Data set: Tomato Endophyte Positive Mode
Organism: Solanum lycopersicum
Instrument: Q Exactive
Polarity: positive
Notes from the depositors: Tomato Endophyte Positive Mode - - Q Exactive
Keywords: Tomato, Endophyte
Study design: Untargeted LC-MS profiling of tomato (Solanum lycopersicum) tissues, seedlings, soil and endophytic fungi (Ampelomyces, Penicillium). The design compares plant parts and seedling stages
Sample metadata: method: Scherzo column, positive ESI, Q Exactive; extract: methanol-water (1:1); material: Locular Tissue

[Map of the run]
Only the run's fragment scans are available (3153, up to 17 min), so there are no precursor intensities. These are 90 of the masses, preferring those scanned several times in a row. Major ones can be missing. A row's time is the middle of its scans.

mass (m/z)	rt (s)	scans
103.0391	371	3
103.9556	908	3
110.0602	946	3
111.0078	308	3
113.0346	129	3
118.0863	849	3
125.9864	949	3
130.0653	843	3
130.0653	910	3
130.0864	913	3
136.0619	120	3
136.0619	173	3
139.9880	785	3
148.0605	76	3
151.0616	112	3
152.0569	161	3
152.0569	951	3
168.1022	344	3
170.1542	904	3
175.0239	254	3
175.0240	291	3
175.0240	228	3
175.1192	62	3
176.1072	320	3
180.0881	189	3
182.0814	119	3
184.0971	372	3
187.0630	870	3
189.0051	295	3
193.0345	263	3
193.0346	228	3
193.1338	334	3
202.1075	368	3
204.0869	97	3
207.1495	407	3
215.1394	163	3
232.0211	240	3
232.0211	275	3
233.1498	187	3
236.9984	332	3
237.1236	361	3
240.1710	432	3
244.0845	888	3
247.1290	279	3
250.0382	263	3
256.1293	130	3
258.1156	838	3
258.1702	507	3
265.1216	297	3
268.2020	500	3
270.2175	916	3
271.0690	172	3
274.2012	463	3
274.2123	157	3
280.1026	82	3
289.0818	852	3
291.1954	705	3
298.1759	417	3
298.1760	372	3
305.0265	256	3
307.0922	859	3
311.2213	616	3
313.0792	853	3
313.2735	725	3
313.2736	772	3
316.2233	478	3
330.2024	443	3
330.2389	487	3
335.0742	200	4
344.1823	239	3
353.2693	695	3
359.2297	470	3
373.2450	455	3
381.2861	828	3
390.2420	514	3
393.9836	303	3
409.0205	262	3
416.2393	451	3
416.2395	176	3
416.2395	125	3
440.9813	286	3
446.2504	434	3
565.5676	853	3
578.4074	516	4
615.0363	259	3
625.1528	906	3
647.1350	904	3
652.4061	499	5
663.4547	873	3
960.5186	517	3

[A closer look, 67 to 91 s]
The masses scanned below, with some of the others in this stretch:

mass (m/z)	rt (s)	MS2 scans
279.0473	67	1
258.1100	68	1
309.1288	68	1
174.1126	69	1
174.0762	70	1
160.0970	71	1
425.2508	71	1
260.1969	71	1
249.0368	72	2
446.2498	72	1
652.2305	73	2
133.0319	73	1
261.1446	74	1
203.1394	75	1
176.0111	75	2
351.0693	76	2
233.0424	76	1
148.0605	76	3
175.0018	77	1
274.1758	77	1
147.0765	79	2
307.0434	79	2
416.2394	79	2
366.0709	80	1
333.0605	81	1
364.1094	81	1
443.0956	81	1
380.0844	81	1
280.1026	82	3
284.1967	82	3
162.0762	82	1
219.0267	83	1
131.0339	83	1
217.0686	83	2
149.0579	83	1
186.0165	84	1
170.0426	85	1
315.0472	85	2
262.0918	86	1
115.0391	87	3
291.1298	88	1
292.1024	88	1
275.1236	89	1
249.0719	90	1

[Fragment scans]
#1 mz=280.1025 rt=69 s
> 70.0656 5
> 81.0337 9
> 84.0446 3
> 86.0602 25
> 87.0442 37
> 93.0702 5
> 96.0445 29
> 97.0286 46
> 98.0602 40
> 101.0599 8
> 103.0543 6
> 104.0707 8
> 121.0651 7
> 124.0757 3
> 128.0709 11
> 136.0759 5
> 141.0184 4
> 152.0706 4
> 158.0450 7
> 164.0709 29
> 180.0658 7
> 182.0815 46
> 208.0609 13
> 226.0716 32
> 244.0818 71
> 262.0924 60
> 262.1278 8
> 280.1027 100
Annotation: Precursor loses H2O to 262.0924, 2 H2O to 244.0818, 3 H2O to 226.0716, C6H8O6 to 104.0707. Assigned ions: 262.0924 C10H16NO7+, 244.0818 C10H14NO6+. Ion C10H18NO8+, likely [M+H]+ of C10H17NO8; structure open.
Possible structures for C10H17NO8 [M+H]+ (probability): O=C(O)CCCNC(=O)C1OC(O)C(O)C(O)C1O (in silico) 0.12; something else 0.88

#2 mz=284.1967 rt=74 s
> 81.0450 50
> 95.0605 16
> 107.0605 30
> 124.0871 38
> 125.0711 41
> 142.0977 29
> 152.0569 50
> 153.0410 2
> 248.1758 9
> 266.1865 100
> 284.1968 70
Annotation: Precursor loses H2O to 266.1865. Ion C14H26N3O3+, likely [M+H]+ of C14H25N3O3; structure open. A better scan would help confirm this.

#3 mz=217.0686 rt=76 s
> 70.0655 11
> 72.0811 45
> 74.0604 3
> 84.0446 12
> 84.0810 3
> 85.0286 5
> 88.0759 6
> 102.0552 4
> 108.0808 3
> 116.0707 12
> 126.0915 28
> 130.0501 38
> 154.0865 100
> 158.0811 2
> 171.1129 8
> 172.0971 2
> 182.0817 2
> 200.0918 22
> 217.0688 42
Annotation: By mass alone: 84.0446 C4H6NO+, 70.0655 C4H8N+. No confident formula. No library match.

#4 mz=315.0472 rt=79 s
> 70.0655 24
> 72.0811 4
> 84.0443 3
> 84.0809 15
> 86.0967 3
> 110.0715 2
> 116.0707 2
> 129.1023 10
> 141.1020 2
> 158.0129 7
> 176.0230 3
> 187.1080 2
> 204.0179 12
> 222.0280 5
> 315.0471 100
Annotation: By mass alone: 86.0967 C5H12N+, 84.0809 C5H10N+, 84.0443 C4H6NO+, 72.0811 C4H10N+, 70.0655 C4H8N+. Often a marker: 84.0809 (lysine or pipecolate immonium), 70.0655 (proline immonium); isomers are possible. No confident formula. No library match.

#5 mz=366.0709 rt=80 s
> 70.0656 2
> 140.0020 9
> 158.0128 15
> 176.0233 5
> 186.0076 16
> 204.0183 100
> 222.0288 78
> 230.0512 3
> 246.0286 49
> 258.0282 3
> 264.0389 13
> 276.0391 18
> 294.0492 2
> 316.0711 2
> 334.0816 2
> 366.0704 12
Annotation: Likely metal adduct ion.

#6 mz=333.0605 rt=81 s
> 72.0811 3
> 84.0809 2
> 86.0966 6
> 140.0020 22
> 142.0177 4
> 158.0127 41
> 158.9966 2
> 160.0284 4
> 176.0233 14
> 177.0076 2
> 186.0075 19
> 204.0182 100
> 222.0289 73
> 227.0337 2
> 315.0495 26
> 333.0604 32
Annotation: Likely metal adduct ion.

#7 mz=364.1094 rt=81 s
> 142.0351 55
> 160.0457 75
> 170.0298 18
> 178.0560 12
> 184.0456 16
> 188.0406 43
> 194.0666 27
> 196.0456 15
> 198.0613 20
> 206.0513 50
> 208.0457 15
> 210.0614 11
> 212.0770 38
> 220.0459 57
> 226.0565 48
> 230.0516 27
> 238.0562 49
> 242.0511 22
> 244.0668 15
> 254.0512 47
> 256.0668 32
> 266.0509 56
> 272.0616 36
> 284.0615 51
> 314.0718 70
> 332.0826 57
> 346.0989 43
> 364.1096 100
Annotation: Precursor loses H2O to 346.0989, CH4O to 332.0826, C6H12O6 to 184.0456. No confident formula. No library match.

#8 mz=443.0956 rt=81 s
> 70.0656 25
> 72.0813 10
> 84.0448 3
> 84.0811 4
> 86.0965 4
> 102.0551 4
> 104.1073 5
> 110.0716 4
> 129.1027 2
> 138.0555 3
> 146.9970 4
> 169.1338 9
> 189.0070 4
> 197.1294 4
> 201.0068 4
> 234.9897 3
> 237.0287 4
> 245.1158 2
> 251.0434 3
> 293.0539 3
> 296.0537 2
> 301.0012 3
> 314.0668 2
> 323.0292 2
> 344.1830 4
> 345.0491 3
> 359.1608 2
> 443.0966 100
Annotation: By mass alone: 169.1338 C9H17N2O+, 110.0716 C5H8N3+, 104.1073 C5H14NO+, 72.0813 C4H10N+, 70.0656 C4H8N+. Often a marker: 110.0716 (histidine immonium), 104.1073 (choline), 70.0656 (proline immonium); isomers are possible. No confident formula. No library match.

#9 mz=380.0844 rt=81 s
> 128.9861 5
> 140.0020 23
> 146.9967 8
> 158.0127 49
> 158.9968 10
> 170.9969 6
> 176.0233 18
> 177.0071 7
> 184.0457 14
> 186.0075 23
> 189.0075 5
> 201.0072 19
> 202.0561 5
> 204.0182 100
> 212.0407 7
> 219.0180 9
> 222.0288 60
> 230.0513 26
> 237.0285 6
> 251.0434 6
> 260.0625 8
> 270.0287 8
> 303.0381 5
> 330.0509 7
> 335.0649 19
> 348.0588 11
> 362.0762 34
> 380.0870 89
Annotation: Precursor loses CH4O to 348.0588. No confident formula. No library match.

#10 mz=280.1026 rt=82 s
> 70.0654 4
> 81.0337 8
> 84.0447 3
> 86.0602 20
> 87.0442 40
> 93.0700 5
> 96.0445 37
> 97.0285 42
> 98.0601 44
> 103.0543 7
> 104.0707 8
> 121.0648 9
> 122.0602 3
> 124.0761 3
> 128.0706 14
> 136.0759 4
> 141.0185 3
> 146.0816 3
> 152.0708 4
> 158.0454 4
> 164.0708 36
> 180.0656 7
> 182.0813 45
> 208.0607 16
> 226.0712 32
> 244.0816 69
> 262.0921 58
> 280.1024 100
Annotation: Precursor loses H2O to 262.0921, 2 H2O to 244.0816, 3 H2O to 226.0712, C6H8O6 to 104.0707. Peaks explained: 262.0921 C10H16NO7+, 244.0816 C10H14NO6+, 182.0813 C9H12NO3+, 98.0601 C5H8NO+. Ion C10H18NO8+, likely [M+H]+ of C10H17NO8; structure open.
Possible structures for C10H17NO8 [M+H]+ (probability): O=C(O)CCCNC(=O)C1OC(O)C(O)C(O)C1O (in silico) 0.12; something else 0.88

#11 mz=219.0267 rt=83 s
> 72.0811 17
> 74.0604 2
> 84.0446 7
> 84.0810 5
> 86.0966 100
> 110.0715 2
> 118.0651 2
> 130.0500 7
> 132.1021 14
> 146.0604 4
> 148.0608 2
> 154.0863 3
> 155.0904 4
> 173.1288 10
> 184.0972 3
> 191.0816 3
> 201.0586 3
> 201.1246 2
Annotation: By mass alone: 130.0500 C5H8NO3+, 84.0446 C4H6NO+. No confident formula. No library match.

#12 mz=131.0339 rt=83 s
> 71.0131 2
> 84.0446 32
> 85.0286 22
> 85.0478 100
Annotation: Precursor loses CH2O2 to 85.0286. Ion C5H7O4+, likely [M+H]+ of C5H6O4; structure open. Much of the strong signal is not assigned to this ion.

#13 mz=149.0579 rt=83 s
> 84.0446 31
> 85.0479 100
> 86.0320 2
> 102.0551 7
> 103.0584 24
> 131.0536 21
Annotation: By mass alone: 84.0446 C4H6NO+. Often a marker: 84.0446 (glutamate or glutamine fragment); isomers are possible. No confident formula. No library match.

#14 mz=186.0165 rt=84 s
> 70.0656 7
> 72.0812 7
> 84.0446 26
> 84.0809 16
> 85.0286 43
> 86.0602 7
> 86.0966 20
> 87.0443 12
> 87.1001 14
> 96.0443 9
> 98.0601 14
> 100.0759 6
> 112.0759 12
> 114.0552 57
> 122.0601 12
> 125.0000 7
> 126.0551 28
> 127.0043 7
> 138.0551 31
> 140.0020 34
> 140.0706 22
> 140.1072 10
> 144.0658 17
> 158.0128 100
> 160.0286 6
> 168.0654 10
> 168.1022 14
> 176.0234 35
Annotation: The ion is C5H9KNO4+. Another ion of the same compound would help confirm this. Much of the strong signal is not assigned to this ion.

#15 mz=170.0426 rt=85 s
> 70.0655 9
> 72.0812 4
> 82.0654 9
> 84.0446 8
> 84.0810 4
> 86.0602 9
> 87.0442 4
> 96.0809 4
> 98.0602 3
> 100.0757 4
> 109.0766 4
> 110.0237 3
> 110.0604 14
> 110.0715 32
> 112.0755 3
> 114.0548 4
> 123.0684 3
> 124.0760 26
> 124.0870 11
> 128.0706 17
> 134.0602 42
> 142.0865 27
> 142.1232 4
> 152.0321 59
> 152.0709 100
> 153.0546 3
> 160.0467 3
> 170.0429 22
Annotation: Precursor loses H2O to 152.0321. Fragments: 152.0321 C5H7NNaO3+, 86.0602 C4H8NO+. The ion is C5H9NNaO4+. Much of the strong signal is not assigned to this ion.

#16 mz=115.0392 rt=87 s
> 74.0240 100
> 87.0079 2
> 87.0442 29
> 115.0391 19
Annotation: Precursor loses CO to 87.0442. The ion is C5H7O3+. A better scan would help confirm this. Much of the strong signal is not assigned to this ion.

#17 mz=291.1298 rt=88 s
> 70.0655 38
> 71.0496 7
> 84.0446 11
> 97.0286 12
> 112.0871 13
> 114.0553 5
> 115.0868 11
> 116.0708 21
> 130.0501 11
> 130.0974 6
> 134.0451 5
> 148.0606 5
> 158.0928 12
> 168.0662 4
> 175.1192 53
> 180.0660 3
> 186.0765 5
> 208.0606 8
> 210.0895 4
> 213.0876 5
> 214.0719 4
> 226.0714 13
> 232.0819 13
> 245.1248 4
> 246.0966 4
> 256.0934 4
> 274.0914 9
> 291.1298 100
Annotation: Assigned ions: 175.1192 C6H15N4O2+, 70.0655 C4H8N+. Ion C10H19N4O6+, likely [M+H]+ of C10H18N4O6; structure open. Class: Carboxylic acids and derivatives.
Possible structures for C10H18N4O6 [M+H]+ (probability): N=C(N)NCCCC(NC(=O)CC(O)C(=O)O)C(=O)O 0.21; N2-(3-Carboxy-2-hydroxy-1-oxopropyl)arginine, N=C(N)NCCCC(NC(=O)C(O)CC(=O)O)C(=O)O 0.05; Argininosuccinic acid, N=C(NCCCC(N)C(=O)O)NC(CC(=O)O)C(=O)O 0.03; something else 0.71

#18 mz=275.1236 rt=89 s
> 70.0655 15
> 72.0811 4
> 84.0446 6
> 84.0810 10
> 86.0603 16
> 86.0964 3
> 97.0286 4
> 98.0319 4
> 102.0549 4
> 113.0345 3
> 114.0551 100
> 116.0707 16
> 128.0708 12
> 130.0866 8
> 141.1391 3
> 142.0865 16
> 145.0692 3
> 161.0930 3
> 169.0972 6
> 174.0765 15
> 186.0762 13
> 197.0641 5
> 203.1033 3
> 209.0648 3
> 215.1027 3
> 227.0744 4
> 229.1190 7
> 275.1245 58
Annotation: Fragment formulas: 116.0707 C5H10NO2+, 114.0551 C5H8NO2+, 86.0603 C4H8NO+. Ion C11H19N2O6+, likely [M+H]+ of C11H18N2O6; structure open. Class: Carboxylic acids and derivatives.

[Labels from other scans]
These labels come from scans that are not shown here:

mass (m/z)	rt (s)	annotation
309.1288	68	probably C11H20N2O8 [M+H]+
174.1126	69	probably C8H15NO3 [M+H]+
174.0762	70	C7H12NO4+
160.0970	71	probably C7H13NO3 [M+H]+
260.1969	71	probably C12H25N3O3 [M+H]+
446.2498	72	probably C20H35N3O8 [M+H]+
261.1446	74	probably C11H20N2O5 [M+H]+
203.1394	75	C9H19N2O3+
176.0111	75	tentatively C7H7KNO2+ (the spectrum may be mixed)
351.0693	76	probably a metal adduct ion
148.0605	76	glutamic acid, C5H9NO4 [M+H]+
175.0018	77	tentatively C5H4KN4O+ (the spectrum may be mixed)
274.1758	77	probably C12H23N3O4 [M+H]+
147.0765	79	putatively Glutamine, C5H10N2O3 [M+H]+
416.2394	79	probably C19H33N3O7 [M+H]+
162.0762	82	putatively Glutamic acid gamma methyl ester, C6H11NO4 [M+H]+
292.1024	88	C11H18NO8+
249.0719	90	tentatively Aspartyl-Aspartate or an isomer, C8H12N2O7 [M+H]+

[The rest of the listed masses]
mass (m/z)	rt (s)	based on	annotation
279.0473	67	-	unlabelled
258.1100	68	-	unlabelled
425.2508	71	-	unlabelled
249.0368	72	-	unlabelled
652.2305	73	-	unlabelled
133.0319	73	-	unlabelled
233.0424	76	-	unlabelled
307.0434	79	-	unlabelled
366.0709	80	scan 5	probably a metal adduct ion
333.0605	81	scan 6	probably a metal adduct ion
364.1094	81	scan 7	unlabelled
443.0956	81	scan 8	unlabelled
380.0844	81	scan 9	unlabelled
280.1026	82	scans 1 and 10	probably C10H17NO8 [M+H]+
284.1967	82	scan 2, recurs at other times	probably C14H25N3O3 [M+H]+ (perhaps background, or a peak's tail)
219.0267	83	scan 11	unlabelled
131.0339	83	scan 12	probably C5H6O4 [M+H]+ (the spectrum may be mixed)
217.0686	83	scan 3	unlabelled
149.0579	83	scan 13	unlabelled
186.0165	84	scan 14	probably C5H9KNO4+ (the spectrum may be mixed)
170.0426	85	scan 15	probably C5H9NNaO4+ (the spectrum may be mixed)
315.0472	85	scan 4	unlabelled
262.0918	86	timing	probably [M+H-H2O]+ of the molecule that gives 280.1026 (C10H17NO8)
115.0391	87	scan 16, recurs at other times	probably C5H7O3+ (the spectrum may be mixed) (perhaps background, or a peak's tail)
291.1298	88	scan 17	probably C10H18N4O6 [M+H]+
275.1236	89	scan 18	probably C11H18N2O6 [M+H]+

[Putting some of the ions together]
- At 82 s, 2 masses probably come from one molecule, C10H17NO8: 280.1026 [M+H]+ and 262.0918 [M+H-H2O]+.